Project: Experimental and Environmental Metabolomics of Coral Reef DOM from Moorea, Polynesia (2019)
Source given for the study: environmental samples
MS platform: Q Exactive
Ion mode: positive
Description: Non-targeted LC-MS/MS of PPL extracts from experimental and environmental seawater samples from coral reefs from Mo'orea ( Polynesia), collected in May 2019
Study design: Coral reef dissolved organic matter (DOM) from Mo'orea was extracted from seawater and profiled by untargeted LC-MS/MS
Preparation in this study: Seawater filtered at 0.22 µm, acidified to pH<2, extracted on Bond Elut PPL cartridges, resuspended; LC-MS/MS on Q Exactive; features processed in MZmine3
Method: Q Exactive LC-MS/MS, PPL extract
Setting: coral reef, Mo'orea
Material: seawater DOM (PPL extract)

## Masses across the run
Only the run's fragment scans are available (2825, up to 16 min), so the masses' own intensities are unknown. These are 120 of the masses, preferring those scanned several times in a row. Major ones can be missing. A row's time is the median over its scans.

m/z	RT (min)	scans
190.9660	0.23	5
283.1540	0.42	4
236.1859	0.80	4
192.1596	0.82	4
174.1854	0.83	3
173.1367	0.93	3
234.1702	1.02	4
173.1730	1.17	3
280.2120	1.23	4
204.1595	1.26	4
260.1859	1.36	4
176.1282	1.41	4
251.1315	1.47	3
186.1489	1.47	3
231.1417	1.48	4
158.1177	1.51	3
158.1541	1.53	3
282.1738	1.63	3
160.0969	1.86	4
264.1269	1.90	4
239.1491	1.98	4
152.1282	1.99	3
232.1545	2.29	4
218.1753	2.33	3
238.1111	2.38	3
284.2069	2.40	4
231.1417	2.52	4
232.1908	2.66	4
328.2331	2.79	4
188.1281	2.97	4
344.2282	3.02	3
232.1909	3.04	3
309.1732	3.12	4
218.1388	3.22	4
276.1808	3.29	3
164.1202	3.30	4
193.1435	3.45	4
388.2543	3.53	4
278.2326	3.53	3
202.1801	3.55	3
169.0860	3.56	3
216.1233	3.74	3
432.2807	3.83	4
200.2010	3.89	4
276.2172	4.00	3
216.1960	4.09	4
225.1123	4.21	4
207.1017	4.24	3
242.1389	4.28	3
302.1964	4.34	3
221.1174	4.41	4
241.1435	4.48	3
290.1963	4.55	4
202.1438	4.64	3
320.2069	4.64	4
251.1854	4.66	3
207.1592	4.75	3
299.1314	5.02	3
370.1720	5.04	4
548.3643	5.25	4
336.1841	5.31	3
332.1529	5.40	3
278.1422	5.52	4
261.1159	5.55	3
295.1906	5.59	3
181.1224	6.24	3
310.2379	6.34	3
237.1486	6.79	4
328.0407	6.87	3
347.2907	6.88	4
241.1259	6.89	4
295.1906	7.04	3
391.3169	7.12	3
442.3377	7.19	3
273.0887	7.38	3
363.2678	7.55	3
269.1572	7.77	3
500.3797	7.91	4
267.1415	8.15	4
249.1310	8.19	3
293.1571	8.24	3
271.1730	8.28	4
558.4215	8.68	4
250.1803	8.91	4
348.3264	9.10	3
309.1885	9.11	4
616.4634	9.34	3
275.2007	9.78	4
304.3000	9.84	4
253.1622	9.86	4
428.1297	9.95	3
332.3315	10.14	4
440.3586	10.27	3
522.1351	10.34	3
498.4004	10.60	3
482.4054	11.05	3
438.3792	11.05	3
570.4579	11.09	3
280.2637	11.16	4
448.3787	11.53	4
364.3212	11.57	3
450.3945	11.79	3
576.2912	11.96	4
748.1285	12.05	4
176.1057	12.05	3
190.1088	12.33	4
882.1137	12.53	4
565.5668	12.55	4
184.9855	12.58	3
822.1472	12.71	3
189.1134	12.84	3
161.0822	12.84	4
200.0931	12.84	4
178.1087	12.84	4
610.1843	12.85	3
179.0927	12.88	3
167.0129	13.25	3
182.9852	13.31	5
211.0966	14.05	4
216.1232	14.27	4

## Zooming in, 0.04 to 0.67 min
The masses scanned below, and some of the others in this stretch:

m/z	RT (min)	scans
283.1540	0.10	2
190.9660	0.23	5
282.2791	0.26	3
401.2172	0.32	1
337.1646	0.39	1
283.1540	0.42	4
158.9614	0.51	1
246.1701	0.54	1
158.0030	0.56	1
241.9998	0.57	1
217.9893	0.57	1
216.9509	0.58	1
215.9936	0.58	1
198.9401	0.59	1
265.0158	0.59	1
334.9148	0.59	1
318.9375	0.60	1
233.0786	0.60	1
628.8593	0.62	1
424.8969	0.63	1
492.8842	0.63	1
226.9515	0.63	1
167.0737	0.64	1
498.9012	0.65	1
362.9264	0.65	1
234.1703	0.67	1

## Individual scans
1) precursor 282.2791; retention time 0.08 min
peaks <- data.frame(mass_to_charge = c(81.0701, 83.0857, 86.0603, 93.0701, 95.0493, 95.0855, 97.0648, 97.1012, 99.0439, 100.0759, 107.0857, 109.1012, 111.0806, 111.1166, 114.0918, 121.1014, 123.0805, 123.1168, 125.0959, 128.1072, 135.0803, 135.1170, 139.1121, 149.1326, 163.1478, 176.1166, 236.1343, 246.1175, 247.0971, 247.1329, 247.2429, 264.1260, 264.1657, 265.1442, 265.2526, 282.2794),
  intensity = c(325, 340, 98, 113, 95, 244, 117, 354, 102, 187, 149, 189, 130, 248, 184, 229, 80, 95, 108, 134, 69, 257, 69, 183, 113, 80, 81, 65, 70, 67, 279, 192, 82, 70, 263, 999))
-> A weak lead: FA 18:1 amide, C18H35NO, [M+H]+. (p = 0.62).
Assigned peaks: 81.0701 = C6H9+; 83.0857 = C6H11+; 86.0603 = C4H8NO+; 93.0701 = C7H9+; 95.0493 = C6H7O+; 95.0855 = C7H11+; 97.0648 = C6H9O+; 97.1012 = C7H13+; 100.0759 = C5H10NO+; 107.0857 = C8H11+; 109.1012 = C8H13+; 111.0806 = C7H11O+; 111.1166 = C8H15+; 114.0918 = C6H12NO+; 123.1168 = C9H15+; 125.0959 = C8H13O+; 128.1072 = C7H14NO+; 135.1170 = C10H15+; 139.1121 = C9H15O+; 149.1326 = C11H17+; 247.2429 = C18H31+; 265.2526 = C18H33O+; 282.2794 = precursor

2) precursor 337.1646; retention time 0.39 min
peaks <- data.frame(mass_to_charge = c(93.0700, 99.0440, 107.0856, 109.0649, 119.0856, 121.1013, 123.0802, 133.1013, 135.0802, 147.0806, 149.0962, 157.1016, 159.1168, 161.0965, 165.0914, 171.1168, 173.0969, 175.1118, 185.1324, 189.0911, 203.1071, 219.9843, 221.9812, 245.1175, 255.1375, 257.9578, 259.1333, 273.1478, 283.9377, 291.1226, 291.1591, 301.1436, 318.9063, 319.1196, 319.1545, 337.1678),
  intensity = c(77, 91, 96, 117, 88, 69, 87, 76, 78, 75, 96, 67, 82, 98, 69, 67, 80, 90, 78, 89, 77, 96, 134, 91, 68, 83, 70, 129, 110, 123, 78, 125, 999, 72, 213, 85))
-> C18H25O6+; most likely C18H24O6 as [M+H]+. No structure assigned. Much of the strong signal is not assigned to this ion.

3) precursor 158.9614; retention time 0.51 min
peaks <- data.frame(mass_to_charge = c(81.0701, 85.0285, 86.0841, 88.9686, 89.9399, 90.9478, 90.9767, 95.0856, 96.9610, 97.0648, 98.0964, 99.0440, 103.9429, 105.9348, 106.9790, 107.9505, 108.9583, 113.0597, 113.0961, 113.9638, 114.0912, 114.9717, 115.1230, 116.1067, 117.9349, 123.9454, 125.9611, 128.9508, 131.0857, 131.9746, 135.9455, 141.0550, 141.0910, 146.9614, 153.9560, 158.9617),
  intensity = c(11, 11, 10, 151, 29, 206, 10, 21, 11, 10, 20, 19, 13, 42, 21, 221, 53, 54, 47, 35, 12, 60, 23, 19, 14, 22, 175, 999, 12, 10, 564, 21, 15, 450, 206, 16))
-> Likely salt cluster ion. (p = 0.80)

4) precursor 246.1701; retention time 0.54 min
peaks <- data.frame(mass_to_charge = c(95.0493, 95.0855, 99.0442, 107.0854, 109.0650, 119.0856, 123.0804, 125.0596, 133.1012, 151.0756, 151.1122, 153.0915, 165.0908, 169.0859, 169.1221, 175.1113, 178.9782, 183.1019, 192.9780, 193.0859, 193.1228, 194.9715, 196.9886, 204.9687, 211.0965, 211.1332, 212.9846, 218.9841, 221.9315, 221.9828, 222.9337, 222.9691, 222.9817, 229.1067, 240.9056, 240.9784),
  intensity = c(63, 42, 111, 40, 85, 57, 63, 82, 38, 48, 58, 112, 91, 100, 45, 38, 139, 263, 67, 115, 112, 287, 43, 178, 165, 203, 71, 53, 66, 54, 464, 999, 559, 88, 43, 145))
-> Tentative composition C12H24NO4+. Much of the strong signal is not assigned to this ion.

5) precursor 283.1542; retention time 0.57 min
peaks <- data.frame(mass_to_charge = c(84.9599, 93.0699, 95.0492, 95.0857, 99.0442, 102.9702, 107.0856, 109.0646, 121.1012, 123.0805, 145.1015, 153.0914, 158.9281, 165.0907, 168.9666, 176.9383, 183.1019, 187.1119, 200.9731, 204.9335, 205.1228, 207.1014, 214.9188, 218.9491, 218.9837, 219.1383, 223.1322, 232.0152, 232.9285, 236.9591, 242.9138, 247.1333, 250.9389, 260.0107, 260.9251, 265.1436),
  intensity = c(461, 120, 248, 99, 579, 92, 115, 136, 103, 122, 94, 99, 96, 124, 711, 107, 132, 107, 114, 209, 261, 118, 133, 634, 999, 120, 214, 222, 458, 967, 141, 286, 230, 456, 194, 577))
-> C15H23O5+; most likely C15H22O5 as [M+H]+. No structure assigned. Much of the strong signal is not assigned to this ion.

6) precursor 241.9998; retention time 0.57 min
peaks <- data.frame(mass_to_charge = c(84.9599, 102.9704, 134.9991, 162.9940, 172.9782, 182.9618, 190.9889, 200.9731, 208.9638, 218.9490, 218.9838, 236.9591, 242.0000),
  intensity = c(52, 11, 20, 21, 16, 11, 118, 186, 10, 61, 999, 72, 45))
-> Likely inorganic or metal-containing ion. (p = 0.80)

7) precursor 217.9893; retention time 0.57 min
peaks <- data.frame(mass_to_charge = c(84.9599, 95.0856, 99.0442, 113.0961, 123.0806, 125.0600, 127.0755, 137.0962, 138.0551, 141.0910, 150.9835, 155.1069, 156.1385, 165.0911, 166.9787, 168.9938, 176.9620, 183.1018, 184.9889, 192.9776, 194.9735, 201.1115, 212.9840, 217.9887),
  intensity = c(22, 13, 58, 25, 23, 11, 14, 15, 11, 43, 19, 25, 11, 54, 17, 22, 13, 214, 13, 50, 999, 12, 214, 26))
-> Likely inorganic or metal-containing ion. (p = 0.80)

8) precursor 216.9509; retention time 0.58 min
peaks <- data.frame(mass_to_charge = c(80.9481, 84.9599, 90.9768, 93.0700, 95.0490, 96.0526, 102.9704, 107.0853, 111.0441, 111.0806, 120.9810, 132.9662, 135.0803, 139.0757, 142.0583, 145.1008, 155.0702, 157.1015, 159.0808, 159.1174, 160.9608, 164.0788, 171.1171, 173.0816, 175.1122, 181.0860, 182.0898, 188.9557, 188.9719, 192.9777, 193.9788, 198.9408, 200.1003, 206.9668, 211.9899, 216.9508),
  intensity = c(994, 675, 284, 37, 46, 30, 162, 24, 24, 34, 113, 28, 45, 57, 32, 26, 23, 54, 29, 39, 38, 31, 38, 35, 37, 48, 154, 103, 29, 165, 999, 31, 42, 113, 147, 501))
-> Likely inorganic or metal-containing ion. (p = 0.80)

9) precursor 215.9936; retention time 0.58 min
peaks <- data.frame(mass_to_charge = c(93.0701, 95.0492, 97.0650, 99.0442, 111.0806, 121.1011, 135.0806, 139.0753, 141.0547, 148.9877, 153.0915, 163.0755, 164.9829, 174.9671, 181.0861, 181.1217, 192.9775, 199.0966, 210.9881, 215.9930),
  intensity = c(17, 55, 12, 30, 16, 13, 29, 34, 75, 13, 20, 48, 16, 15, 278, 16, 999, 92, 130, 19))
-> Likely inorganic or metal-containing ion. A better scan would help confirm this. (p = 0.78)

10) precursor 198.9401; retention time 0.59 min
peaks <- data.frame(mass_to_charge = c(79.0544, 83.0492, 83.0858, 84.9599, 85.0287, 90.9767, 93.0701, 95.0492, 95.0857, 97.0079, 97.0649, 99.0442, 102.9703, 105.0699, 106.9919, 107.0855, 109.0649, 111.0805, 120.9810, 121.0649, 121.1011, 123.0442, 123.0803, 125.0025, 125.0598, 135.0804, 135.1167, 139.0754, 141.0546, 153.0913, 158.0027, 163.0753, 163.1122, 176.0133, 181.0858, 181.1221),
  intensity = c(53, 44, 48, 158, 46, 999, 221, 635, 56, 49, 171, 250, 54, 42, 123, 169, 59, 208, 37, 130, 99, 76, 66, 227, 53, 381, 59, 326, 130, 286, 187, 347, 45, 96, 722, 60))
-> Likely inorganic or metal-containing ion. A better scan would help confirm this. (p = 0.78)

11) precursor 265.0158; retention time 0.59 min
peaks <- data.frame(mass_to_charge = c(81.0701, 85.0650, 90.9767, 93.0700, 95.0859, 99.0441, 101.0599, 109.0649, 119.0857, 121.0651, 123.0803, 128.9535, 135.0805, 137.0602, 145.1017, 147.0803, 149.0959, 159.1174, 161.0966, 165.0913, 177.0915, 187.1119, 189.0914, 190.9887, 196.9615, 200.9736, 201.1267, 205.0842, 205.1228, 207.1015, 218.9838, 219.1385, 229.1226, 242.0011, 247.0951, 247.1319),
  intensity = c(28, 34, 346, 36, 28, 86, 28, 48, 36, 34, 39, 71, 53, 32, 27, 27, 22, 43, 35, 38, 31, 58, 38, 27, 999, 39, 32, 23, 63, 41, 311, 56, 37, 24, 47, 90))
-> Likely inorganic or metal-containing ion. (p = 0.80)

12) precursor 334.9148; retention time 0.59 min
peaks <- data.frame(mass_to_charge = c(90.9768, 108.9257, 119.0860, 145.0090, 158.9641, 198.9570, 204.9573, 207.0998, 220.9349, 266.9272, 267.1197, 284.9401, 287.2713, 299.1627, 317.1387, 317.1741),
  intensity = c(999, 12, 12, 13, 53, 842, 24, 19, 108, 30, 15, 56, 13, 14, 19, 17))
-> Likely inorganic or metal-containing ion. (p = 0.80)

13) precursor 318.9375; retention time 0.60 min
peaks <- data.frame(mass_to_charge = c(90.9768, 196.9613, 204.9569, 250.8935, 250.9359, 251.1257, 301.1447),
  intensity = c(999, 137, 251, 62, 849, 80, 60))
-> Likely inorganic or metal-containing ion. (p = 0.80)

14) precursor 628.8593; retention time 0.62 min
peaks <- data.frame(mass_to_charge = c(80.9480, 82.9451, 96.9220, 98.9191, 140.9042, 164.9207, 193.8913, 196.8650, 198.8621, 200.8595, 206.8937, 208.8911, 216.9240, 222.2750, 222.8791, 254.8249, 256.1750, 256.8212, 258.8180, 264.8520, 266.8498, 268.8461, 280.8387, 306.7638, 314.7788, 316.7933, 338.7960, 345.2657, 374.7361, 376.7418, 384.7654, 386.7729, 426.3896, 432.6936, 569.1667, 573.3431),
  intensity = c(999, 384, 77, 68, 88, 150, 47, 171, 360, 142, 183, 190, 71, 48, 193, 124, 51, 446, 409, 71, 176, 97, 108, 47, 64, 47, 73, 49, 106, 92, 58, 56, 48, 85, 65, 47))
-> Likely inorganic or metal-containing ion. (p = 0.80)

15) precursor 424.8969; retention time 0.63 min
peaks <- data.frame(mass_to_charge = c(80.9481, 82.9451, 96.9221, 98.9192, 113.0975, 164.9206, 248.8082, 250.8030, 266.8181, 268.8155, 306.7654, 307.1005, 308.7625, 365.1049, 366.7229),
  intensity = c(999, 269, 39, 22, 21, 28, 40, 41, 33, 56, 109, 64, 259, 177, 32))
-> Likely inorganic or metal-containing ion. (p = 0.80)

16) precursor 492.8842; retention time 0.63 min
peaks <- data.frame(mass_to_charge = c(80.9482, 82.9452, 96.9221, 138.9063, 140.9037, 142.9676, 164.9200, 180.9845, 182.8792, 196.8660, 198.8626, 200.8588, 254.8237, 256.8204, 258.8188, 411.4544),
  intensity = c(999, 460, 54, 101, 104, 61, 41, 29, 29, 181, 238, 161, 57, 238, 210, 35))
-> Likely inorganic or metal-containing ion. (p = 0.80)

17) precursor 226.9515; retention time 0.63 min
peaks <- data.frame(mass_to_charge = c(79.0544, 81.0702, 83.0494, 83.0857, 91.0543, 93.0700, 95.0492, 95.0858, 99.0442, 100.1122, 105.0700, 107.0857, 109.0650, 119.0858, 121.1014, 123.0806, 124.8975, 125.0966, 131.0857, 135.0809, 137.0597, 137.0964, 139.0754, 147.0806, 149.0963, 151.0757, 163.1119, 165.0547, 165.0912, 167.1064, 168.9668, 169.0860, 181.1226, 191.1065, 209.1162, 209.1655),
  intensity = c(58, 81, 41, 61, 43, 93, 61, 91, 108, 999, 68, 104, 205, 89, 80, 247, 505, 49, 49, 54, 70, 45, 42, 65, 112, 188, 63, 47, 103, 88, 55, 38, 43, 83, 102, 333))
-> Likely salt cluster ion. A better scan would help confirm this. (p = 0.95)

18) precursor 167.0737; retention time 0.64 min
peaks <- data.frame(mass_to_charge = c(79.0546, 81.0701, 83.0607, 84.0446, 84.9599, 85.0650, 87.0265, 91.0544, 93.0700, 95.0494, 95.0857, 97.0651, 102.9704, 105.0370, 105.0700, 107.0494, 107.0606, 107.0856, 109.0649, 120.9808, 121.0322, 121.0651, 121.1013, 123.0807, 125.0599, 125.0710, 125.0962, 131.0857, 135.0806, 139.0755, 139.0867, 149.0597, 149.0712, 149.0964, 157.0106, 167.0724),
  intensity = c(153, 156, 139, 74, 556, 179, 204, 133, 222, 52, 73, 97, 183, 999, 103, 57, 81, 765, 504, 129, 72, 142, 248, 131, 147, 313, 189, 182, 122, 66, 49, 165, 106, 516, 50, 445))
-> The ion is C6H15O3S+. A better scan would help confirm this. Much of the strong signal is not assigned to this ion.

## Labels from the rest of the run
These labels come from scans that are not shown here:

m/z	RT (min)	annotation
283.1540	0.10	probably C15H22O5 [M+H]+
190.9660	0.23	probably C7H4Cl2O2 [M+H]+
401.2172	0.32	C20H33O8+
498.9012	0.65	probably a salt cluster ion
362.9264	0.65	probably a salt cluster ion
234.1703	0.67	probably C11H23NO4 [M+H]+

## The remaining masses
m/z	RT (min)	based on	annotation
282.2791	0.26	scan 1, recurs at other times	tentatively FA 18:1 amide, C18H35NO [M+H]+, usually a lab contaminant (perhaps background, or a peak's tail)
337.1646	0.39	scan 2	probably C18H24O6 [M+H]+ (the spectrum may be mixed)
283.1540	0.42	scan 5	probably C15H22O5 [M+H]+ (the spectrum may be mixed)
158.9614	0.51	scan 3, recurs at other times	probably a salt cluster ion (perhaps background, or a peak's tail)
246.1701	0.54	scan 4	tentatively C12H24NO4+ (the spectrum may be mixed)
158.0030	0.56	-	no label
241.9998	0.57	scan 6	probably an inorganic or metal-containing ion
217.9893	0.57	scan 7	probably an inorganic or metal-containing ion
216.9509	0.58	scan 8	probably an inorganic or metal-containing ion
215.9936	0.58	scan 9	probably an inorganic or metal-containing ion
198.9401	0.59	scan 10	probably an inorganic or metal-containing ion
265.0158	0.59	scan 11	probably an inorganic or metal-containing ion
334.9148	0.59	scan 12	probably an inorganic or metal-containing ion
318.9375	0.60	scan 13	probably an inorganic or metal-containing ion
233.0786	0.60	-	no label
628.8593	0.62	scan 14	probably an inorganic or metal-containing ion
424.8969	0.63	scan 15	probably an inorganic or metal-containing ion
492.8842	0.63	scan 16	probably an inorganic or metal-containing ion
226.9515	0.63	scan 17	probably a salt cluster ion
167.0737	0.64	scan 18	probably C6H15O3S+ (the spectrum may be mixed)